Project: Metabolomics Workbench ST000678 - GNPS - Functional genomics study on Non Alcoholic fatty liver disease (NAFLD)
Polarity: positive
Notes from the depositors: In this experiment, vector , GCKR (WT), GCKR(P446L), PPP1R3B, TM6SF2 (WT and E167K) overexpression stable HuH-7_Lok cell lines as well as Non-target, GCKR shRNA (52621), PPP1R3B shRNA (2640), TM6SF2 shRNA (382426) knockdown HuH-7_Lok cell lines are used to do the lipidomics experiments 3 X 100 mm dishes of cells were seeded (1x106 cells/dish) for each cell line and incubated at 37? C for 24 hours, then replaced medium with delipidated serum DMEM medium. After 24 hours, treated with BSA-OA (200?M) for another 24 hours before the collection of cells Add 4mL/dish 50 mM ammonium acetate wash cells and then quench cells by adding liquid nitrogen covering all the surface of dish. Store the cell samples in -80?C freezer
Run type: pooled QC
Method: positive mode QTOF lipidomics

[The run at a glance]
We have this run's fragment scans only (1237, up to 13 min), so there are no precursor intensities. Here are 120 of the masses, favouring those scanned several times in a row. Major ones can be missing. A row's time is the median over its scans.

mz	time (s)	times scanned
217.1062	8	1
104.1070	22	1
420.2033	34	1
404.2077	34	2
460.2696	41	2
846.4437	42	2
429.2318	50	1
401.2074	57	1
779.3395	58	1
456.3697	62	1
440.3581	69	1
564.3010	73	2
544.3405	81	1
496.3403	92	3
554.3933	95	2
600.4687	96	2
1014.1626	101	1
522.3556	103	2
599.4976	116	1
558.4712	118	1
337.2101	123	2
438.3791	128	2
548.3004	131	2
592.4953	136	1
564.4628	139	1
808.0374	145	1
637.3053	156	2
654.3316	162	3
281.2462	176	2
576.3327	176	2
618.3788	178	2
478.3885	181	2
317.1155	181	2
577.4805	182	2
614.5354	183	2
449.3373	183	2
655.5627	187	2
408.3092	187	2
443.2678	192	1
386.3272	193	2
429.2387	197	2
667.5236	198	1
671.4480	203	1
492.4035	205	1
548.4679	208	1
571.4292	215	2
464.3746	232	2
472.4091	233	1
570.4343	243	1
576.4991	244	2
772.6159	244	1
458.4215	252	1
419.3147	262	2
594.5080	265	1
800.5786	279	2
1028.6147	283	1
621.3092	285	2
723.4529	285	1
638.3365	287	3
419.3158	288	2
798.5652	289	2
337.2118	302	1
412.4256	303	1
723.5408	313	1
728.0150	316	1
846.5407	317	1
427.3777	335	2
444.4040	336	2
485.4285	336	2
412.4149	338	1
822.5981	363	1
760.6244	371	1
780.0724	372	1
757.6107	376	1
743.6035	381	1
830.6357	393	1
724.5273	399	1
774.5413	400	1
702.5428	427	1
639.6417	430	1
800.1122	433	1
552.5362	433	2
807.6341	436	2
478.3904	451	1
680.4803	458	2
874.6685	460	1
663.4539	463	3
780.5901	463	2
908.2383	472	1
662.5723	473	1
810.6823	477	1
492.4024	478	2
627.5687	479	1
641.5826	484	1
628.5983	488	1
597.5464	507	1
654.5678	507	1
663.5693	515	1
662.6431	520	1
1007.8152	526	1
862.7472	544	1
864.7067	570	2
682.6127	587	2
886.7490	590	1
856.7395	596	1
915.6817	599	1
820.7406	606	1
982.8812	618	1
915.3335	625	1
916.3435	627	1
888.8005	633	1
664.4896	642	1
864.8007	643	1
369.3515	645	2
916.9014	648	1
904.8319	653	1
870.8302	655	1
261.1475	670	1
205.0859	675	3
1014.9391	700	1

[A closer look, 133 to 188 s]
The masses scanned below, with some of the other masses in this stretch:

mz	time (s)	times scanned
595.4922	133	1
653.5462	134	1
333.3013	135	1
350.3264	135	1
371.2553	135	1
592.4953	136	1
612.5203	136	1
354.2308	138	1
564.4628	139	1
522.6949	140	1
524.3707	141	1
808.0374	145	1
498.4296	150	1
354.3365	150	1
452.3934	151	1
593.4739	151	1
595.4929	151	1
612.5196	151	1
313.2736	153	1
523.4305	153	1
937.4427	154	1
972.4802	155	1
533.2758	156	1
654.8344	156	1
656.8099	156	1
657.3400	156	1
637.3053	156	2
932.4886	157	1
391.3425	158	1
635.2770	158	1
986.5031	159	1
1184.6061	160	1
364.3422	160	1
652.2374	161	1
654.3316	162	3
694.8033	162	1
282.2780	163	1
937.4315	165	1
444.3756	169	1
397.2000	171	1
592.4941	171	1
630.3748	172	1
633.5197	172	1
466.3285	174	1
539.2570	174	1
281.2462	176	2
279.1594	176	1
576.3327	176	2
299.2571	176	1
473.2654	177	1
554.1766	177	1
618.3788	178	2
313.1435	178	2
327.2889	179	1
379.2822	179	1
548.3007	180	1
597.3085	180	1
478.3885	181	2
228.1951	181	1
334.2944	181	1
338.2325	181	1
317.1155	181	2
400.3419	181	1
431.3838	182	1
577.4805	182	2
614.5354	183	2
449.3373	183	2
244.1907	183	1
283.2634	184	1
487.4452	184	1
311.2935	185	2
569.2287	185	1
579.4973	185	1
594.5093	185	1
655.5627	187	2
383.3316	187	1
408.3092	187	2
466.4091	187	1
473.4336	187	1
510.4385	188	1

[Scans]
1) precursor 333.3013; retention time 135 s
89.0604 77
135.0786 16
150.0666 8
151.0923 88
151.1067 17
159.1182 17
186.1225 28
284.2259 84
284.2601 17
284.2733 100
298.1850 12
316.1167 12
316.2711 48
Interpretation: Ion formula probably C19H41O4+. This ion alone may not settle the call.

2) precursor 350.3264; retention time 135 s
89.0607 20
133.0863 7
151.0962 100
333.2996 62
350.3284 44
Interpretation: Tentatively 2-[2-(2-tridecoxyethoxy)ethoxy]ethanol, CCCCCCCCCCCCCOCCOCCOCCO or a related isomer (C19H40O4, [M+NH4]+). Class: Organooxygen compounds.
Peaks: 350.3284: C19H44NO4+ (precursor); 333.2996: C19H41O4+ (NH3 lost); 151.0962: C6H15O4+ (C13H29N lost)

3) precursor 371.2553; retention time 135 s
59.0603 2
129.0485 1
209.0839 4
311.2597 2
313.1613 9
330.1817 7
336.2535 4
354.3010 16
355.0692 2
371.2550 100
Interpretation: Appears at about the same time as scan 2, and together they fit one molecule, C19H40O4, as [M+NH4]+ there and [M+K]+ here. So this ion is probably C19H40KO4+.

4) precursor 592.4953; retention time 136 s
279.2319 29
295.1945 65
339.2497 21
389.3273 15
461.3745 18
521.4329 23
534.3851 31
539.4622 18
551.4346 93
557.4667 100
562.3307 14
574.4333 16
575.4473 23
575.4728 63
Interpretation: Ion formula probably C36H66NO5+. The call may need more than this one scan.

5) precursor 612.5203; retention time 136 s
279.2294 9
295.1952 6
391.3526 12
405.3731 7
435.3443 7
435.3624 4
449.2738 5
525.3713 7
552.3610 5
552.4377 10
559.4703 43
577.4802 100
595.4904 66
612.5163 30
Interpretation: Ion C36H70NO6+, likely [M+NH4]+ of C36H66O6; structure open.
Peaks: 612.5163: C36H70NO6+ (precursor); 595.4904: C36H67O6+ (NH3 lost); 577.4802: C36H65O5+ (H2O + NH3 lost); 559.4703: C36H63O4+ (2 H2O + NH3 lost); 552.4377: C33H60O6+•; 405.3731: C27H49O2+

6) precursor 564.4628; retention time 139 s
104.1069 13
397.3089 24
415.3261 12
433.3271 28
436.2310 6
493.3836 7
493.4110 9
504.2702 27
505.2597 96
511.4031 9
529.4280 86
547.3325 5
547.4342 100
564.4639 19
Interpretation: Tentatively CCCCCCCCCCOC(=O)CCC(C)C1CCC2C3C(O)CC4CC(O)CCC4(C)C3CC(=O)C12C or a related isomer (C34H58O5, [M+NH4]+).
Structure candidates for C34H58O5 [M+NH4]+, most likely first: 19% CCCCCCCCCCOC(=O)CCC(C)C1CCC2C3C(O)CC4CC(O)CCC4(C)C3CC(=O)C12C; 10% CCCCCCCCC(C)OC(=O)CCC(C)C1CCC2C3C(O)CC4CC(O)CCC4(C)C3CC(=O)C12C; 71% other
Peaks: 564.4639: C34H62NO5+ (precursor); 547.4342: C34H59O5+ (NH3 lost); 529.4280: C34H57O4+ (H2O + NH3 lost)

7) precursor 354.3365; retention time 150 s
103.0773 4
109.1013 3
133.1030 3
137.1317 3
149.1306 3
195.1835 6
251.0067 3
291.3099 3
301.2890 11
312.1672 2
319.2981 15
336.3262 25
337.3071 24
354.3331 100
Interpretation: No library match. No confident formula. Neutral losses: H2O to 336.3262, H2O + NH3 to 319.2981. Fragments with one fitting formula: 137.1317 C10H17+, 109.1013 C8H13+.

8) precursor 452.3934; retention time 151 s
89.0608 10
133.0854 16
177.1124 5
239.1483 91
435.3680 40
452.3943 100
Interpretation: Ion C24H54NO6+, likely [M+NH4]+ of C24H50O6; structure open.
Structure candidates for C24H50O6 [M+NH4]+, most likely first: 43% CCCCCCCCCCCCCCOCCOCCOCCOCCOCCO; 5% CCCCCCCCCCCCC(C)OCCOCCOCCOCCOCCO (in silico); 52% other
Peaks: 452.3943: C24H54NO6+ (precursor); 435.3680: C24H51O6+ (NH3 lost); 239.1483: C10H23O6+

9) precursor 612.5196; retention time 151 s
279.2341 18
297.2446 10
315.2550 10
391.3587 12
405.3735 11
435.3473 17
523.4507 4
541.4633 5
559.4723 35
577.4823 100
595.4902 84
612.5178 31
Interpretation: Ion C36H70NO6+, likely [M+NH4]+ of C36H66O6; structure open.
Peaks: 612.5178: C36H70NO6+ (precursor); 595.4902: C36H67O6+ (NH3 lost); 577.4823: C36H65O5+ (H2O + NH3 lost); 559.4723: C36H63O4+ (2 H2O + NH3 lost); 541.4633: C36H61O3+; 405.3735: C27H49O2+; 391.3587: C26H47O2+

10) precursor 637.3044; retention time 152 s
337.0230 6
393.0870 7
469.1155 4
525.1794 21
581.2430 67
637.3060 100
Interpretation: Ion formula probably C33H51O8P2+. This ion alone may not settle the call.
Peaks: 637.3060: C33H51O8P2+ (precursor); 581.2430: C29H43O8P2+ (C4H8 lost); 525.1794: C25H35O8P2+ (C8H16 lost); 469.1155: C21H27O8P2+ (C12H24 lost); 393.0870: C15H23O8P2+; 337.0230: C11H15O8P2+

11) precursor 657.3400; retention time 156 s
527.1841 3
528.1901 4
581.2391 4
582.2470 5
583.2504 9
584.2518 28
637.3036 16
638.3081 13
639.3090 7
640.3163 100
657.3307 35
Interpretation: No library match. Tentative formulas, best first: C41H45N4O4+, score 0.13; C32H53N2O10S+, score 0.12. Neutral losses: NH3 to 640.3163.

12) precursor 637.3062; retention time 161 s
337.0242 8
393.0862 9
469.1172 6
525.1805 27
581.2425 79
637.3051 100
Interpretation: Ion formula probably C33H51O8P2+. This ion alone may not settle the call.
Peaks: 637.3051: C33H51O8P2+ (precursor); 581.2425: C29H43O8P2+ (C4H8 lost); 525.1805: C25H35O8P2+ (C8H16 lost); 469.1172: C21H27O8P2+ (C12H24 lost); 393.0862: C15H23O8P2+

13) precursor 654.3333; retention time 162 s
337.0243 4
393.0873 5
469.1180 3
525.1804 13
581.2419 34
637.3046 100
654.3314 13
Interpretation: [M+NH4]+ of C33H50O8P2; best candidate, uncertain: CC(C)(C)c1ccc(OP2(=O)OCC3(CO2)COP(=O)(Oc2ccc(C(C)(C)C)cc2C(C)(C)C)OC3)c(C(C)(C)C)c1.
Structure candidates for C33H50O8P2 [M+NH4]+, most likely first: 63% CC(C)(C)c1ccc(OP2(=O)OCC3(CO2)COP(=O)(Oc2ccc(C(C)(C)C)cc2C(C)(C)C)OC3)c(C(C)(C)C)c1; 37% other
Peaks: 654.3314: C33H54NO8P2+ (precursor); 637.3046: C33H51O8P2+ (NH3 lost); 581.2419: C29H43O8P2+ (C4H11N lost); 525.1804: C25H35O8P2+ (C8H19N lost); 393.0873: C15H23O8P2+

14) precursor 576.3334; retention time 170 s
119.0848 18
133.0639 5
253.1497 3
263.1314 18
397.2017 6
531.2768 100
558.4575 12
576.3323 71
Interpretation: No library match. No confident formula. Neutral losses: C2H7N to 531.2768. Fragments with one fitting formula: 119.0848 C9H11+.

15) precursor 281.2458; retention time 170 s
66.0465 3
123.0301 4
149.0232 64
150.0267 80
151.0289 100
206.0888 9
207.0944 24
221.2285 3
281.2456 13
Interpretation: Ion formula probably C18H33O2+. The call may need more than this one scan. Much of the strong signal is not assigned to this ion.

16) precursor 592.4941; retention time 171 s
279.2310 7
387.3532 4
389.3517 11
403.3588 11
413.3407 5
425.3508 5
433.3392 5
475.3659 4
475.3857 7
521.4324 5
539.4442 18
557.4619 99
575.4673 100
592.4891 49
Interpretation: Ion C36H66NO5+, likely [M+NH4]+ of C36H62O5; structure open.
Peaks: 592.4891: C36H66NO5+ (precursor); 575.4673: C36H63O5+ (NH3 lost); 539.4442: C36H59O3+ (2 H2O + NH3 lost); 521.4324: C36H57O2+; 403.3588: C27H47O2+ (C9H19NO3 lost); 279.2310: C18H31O2+

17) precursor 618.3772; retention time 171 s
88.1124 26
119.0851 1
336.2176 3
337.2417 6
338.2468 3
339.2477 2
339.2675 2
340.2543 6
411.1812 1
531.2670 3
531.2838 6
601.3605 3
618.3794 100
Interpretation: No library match. No confident formula. Fragments with one fitting formula: 119.0851 C9H11+, 88.1124 C5H14N+.

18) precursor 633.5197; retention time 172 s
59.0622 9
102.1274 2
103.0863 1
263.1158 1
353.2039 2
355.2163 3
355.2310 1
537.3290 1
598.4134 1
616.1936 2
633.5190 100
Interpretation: The ion is C38H69N2O5+. This ion alone may not settle the call.

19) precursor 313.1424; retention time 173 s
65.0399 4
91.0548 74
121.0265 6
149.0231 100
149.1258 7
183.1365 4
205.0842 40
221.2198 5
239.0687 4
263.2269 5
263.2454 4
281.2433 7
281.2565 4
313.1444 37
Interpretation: [M+H]+ of C19H20O4; probably Benzyl butyl phthalate, CCCCOC(=O)c1ccccc1C(=O)OCc1ccccc1 or a near isomer. A better scan would help confirm this.
Peaks: 313.1444: C19H21O4+ (precursor); 149.0231: C8H5O3+ (C11H16O lost); 91.0548: C7H7+

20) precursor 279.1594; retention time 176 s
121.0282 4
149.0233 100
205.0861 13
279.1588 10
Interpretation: Ion C16H23O4+, likely [M+H]+ of C16H22O4; structure open. Class: Benzene and substituted derivatives.
Structure candidates for C16H22O4 [M+H]+, most likely first: 38% Dibutyl phthalate, CCCCOC(=O)c1ccccc1C(=O)OCCCC; 7% Diisobutyl phthalate, CC(C)COC(=O)c1ccccc1C(=O)OCC(C)C; 5% Octyl hydrogen phthalate, CCCCCCCCOC(=O)c1ccccc1C(=O)O; 4% Butyl isobutyl phthalate, CCCCOC(=O)c1ccccc1C(=O)OCC(C)C; 3% 1-O-ethyl 2-O-(2-ethylbutyl) benzene-1,2-dicarboxylate, CCOC(=O)c1ccccc1C(=O)OCC(CC)CC (in silico); 43% other
Peaks: 279.1588: C16H23O4+ (precursor); 205.0861: C12H13O3+ (C4H10O lost); 149.0233: C8H5O3+ (C8H18O lost); 121.0282: C7H5O2+ (C9H18O2 lost)

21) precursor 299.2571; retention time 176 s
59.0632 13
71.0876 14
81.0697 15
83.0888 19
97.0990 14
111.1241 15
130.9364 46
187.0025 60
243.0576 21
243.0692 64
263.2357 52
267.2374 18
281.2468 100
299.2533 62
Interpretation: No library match. No confident formula. Neutral losses: H2O to 281.2468, 2 H2O to 263.2357. Fragments with one fitting formula: 81.0697 C6H9+.

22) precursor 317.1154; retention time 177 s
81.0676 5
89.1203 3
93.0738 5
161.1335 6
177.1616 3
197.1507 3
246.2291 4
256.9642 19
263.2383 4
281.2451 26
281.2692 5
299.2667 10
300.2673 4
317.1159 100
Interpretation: The ion is C16H22KO4+. This ion alone may not settle the call.

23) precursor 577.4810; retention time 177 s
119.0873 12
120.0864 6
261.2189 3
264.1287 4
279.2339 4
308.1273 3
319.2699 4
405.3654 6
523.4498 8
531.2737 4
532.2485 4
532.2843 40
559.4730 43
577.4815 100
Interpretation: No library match. No confident formula. Neutral losses: H2O to 559.4730, 3 H2O to 523.4498.

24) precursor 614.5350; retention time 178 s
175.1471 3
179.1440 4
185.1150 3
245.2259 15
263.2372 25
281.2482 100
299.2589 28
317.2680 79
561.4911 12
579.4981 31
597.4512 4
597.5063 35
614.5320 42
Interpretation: Ion C36H72NO6+, likely [M+NH4]+ of C36H68O6; structure open.
Peaks: 614.5320: C36H72NO6+ (precursor); 597.5063: C36H69O6+ (NH3 lost); 579.4981: C36H67O5+ (H2O + NH3 lost); 561.4911: C36H65O4+ (2 H2O + NH3 lost); 317.2680: C18H37O4+; 299.2589: C18H35O3+; 281.2482: C18H33O2+; 263.2372: C18H31O+; 245.2259: C18H29+

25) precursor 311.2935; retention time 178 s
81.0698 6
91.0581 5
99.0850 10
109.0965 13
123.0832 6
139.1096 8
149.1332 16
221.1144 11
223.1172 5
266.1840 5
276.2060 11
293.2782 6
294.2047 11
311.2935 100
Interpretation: Ion formula probably C20H39O2+.

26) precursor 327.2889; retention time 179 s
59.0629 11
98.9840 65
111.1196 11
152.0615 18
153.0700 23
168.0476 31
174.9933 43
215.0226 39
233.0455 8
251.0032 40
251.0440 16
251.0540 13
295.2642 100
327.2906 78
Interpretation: Ion formula probably C20H39O3+.

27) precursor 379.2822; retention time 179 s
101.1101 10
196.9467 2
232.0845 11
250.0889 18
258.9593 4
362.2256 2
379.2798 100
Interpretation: The ion is C21H40NaO4+. This ion alone may not settle the call.

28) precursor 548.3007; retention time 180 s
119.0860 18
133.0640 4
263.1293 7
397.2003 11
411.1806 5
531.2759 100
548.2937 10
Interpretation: Ion C33H42NO6+, likely [M+NH4]+ of C33H38O6; structure open.
Peaks: 531.2759: C33H39O6+ (NH3 lost); 411.1806: C24H27O6+ (C9H15N lost); 397.2003: C24H29O5+ (C9H13NO lost); 263.1293: C15H19O4+; 133.0640: C9H9O+; 119.0860: C9H11+

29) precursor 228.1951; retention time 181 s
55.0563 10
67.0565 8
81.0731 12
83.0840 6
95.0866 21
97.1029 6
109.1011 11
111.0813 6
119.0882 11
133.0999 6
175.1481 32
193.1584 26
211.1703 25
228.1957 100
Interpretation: The ion is C13H26NO2+. Class: Fatty Acyls.
Peaks: 228.1957: C13H26NO2+ (precursor); 211.1703: C13H23O2+ (NH3 lost); 193.1584: C13H21O+ (H2O + NH3 lost); 175.1481: C13H19+ (2 H2O + NH3 lost); 111.0813: C7H11O+ (C6H15NO lost); 109.1011: C8H13+ (C5H13NO2 lost); 95.0866: C7H11+ (C6H15NO2 lost)

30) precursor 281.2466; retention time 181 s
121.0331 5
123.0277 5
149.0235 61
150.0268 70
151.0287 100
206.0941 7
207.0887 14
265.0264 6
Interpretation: Ion formula probably C18H33O2+. This ion alone may not settle the call. Much of the strong signal is not assigned to this ion.

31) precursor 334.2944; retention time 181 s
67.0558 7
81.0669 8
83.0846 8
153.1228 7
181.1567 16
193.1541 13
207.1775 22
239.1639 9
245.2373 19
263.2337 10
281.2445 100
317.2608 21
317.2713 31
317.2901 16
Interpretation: The ion is C18H40NO4+. A better scan would help confirm this. Much of the strong signal is not assigned to this ion.

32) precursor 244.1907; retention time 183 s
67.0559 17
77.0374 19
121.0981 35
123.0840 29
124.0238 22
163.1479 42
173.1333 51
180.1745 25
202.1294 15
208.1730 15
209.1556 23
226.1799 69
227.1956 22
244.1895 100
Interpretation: Ion C13H26NO3+, likely [M+H]+ of C13H25NO3; structure open.
Structure candidates for C13H25NO3 [M+H]+, most likely first: 46% N-Undecanoylglycine, CCCCCCCCCCC(=O)NCC(=O)O; 3% 3-(1-hydroxydecyl)oxirane-2-carboxamide, CCCCCCCCCC(O)C1OC1C(N)=O; 51% other
Peaks: 244.1895: C13H26NO3+ (precursor); 226.1799: C13H24NO2+ (H2O lost); 180.1745: C12H22N+ (CH2O2 + H2O lost); 173.1333: C13H17+; 163.1479: C12H19+

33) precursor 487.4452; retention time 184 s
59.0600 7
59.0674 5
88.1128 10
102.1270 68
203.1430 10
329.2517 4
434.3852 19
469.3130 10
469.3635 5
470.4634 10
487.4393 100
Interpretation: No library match. Tentative formulas, best first: C28H59N2O4+, score 0.41. Fragments with one fitting formula: 102.1270 C6H16N+, 88.1128 C5H14N+, 59.0600 C2H7N2+.

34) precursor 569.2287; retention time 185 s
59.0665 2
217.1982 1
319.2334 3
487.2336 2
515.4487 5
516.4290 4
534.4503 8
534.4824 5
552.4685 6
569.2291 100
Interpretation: Elutes with scan 28, and the two masses fit one molecule, C33H38O6, as [M+NH4]+ there and [M+K]+ here. That would make the ion C33H38KO6+.

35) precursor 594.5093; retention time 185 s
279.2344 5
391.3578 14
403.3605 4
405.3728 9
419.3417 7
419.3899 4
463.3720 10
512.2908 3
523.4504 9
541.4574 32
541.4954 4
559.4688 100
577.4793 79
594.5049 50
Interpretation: Ion C36H68NO5+, likely [M+NH4]+ of C36H64O5; structure open.
Peaks: 594.5049: C36H68NO5+ (precursor); 577.4793: C36H65O5+ (NH3 lost); 559.4688: C36H63O4+ (H2O + NH3 lost); 523.4504: C36H59O2+; 405.3728: C27H49O2+ (C9H19NO3 lost); 391.3578: C26H47O2+

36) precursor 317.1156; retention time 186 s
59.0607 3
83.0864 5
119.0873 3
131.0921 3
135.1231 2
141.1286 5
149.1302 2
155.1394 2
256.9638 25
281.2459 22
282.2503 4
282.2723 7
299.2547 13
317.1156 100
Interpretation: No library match. No confident formula. Fragments with one fitting formula: 83.0864 C6H11+, 59.0607 C2H7N2+.

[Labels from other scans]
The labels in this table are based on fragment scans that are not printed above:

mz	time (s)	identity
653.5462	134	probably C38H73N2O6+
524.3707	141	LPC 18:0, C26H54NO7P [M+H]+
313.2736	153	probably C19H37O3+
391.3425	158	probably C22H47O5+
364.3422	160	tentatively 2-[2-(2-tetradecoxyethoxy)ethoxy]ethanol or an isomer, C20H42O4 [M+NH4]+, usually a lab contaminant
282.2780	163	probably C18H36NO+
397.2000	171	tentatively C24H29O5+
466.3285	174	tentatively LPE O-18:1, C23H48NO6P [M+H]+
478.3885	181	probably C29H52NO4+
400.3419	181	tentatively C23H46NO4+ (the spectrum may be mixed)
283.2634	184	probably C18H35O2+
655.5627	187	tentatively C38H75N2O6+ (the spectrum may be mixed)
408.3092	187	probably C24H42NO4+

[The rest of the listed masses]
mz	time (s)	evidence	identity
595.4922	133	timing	probably [M+H]+ of the molecule that gives 612.5203 (C36H66O6)
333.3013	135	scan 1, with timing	probably [M+H]+ of the molecule that gives 350.3264 (tentatively 2-[2-(2-tridecoxyethoxy)ethoxy]ethanol or an isomer), usually a lab contaminant
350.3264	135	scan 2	tentatively 2-[2-(2-tridecoxyethoxy)ethoxy]ethanol or an isomer, C19H40O4 [M+NH4]+, usually a lab contaminant
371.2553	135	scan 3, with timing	probably [M+K]+ of the molecule that gives 350.3264 (tentatively 2-[2-(2-tridecoxyethoxy)ethoxy]ethanol or an isomer), usually a lab contaminant
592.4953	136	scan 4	tentatively C36H66NO5+
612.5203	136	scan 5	probably C36H66O6 [M+NH4]+
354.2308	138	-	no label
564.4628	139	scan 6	tentatively CCCCCCCCCCOC(=O)CCC(C)C1CCC2C3C(O)CC4CC(O)CCC4(C)C3CC(=O)C12C or an isomer, C34H58O5 [M+NH4]+
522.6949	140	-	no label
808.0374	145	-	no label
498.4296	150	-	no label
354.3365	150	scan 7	no label
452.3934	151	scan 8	probably C24H50O6 [M+NH4]+, in a PEG-type series, so probably a contaminant
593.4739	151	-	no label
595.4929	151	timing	probably [M+H]+ of the molecule that gives 612.5196 (C36H66O6)
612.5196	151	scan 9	probably C36H66O6 [M+NH4]+
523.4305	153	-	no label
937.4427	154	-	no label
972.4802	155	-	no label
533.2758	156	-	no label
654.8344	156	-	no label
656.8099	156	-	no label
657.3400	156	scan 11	no label
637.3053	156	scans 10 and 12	tentatively C33H51O8P2+
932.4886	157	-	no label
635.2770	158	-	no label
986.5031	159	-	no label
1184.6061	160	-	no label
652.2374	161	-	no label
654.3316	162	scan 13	tentatively CC(C)(C)c1ccc(OP2(=O)OCC3(CO2)COP(=O)(Oc2ccc(C(C)(C)C)cc2C(C)(C)C)OC3)c(C(C)(C)C)c1, C33H50O8P2 [M+NH4]+, usually a lab contaminant
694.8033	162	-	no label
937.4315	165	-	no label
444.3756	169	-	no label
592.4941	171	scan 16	probably C36H62O5 [M+NH4]+
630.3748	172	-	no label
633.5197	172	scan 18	probably C38H69N2O5+
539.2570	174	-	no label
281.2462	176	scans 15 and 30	tentatively C18H33O2+ (the spectrum may be mixed)
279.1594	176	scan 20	probably C16H22O4 [M+H]+
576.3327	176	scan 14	no label
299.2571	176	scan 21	no label
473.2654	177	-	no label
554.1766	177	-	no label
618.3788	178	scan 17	no label
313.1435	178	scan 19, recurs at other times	likely Benzyl butyl phthalate or an isomer, C19H20O4 [M+H]+, usually a lab contaminant (perhaps background, or a peak's tail)
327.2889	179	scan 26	tentatively C20H39O3+
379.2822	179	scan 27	probably C21H40NaO4+
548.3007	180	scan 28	probably C33H38O6 [M+NH4]+
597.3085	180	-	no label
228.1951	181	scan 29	C13H26NO2+
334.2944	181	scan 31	probably C18H40NO4+ (the spectrum may be mixed)
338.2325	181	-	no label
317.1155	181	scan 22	probably C16H22KO4+
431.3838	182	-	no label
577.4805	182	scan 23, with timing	probably [M+H]+ of the molecule that gives 594.5093 (C36H64O5)
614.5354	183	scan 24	probably C36H68O6 [M+NH4]+
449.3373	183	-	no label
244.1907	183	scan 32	probably C13H25NO3 [M+H]+
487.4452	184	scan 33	no label
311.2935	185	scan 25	tentatively C20H39O2+
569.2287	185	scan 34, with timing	probably [M+K]+ of the molecule that gives 548.3007 (C33H38O6)
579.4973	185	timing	probably [M+H-H2O]+ of the molecule that gives 614.5354 (C36H68O6)
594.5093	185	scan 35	probably C36H64O5 [M+NH4]+
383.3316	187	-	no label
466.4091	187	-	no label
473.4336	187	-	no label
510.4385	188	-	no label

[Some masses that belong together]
- At 135 s, 3 masses probably come from one molecule, tentatively 2-[2-(2-tridecoxyethoxy)ethoxy]ethanol or an isomer (C19H40O4), usually a lab contaminant: 350.3264 [M+NH4]+, 333.3013 [M+H]+ and 371.2553 [M+K]+.
- At 136 s, 2 masses probably come from one molecule, C36H66O6: 612.5203 [M+NH4]+ and 595.4922 [M+H]+.
- At 151 s, 2 masses probably come from one molecule, C36H66O6: 612.5196 [M+NH4]+ and 595.4929 [M+H]+.
- At 180 s, 2 masses probably come from one molecule, C33H38O6: 548.3007 [M+NH4]+ and 569.2287 [M+K]+.
- At 183 s, 2 masses probably come from one molecule, C36H68O6: 614.5354 [M+NH4]+ and 579.4973 [M+H-H2O]+.
- At 185 s, 2 masses probably come from one molecule, C36H64O5: 594.5093 [M+NH4]+ and 577.4805 [M+H]+.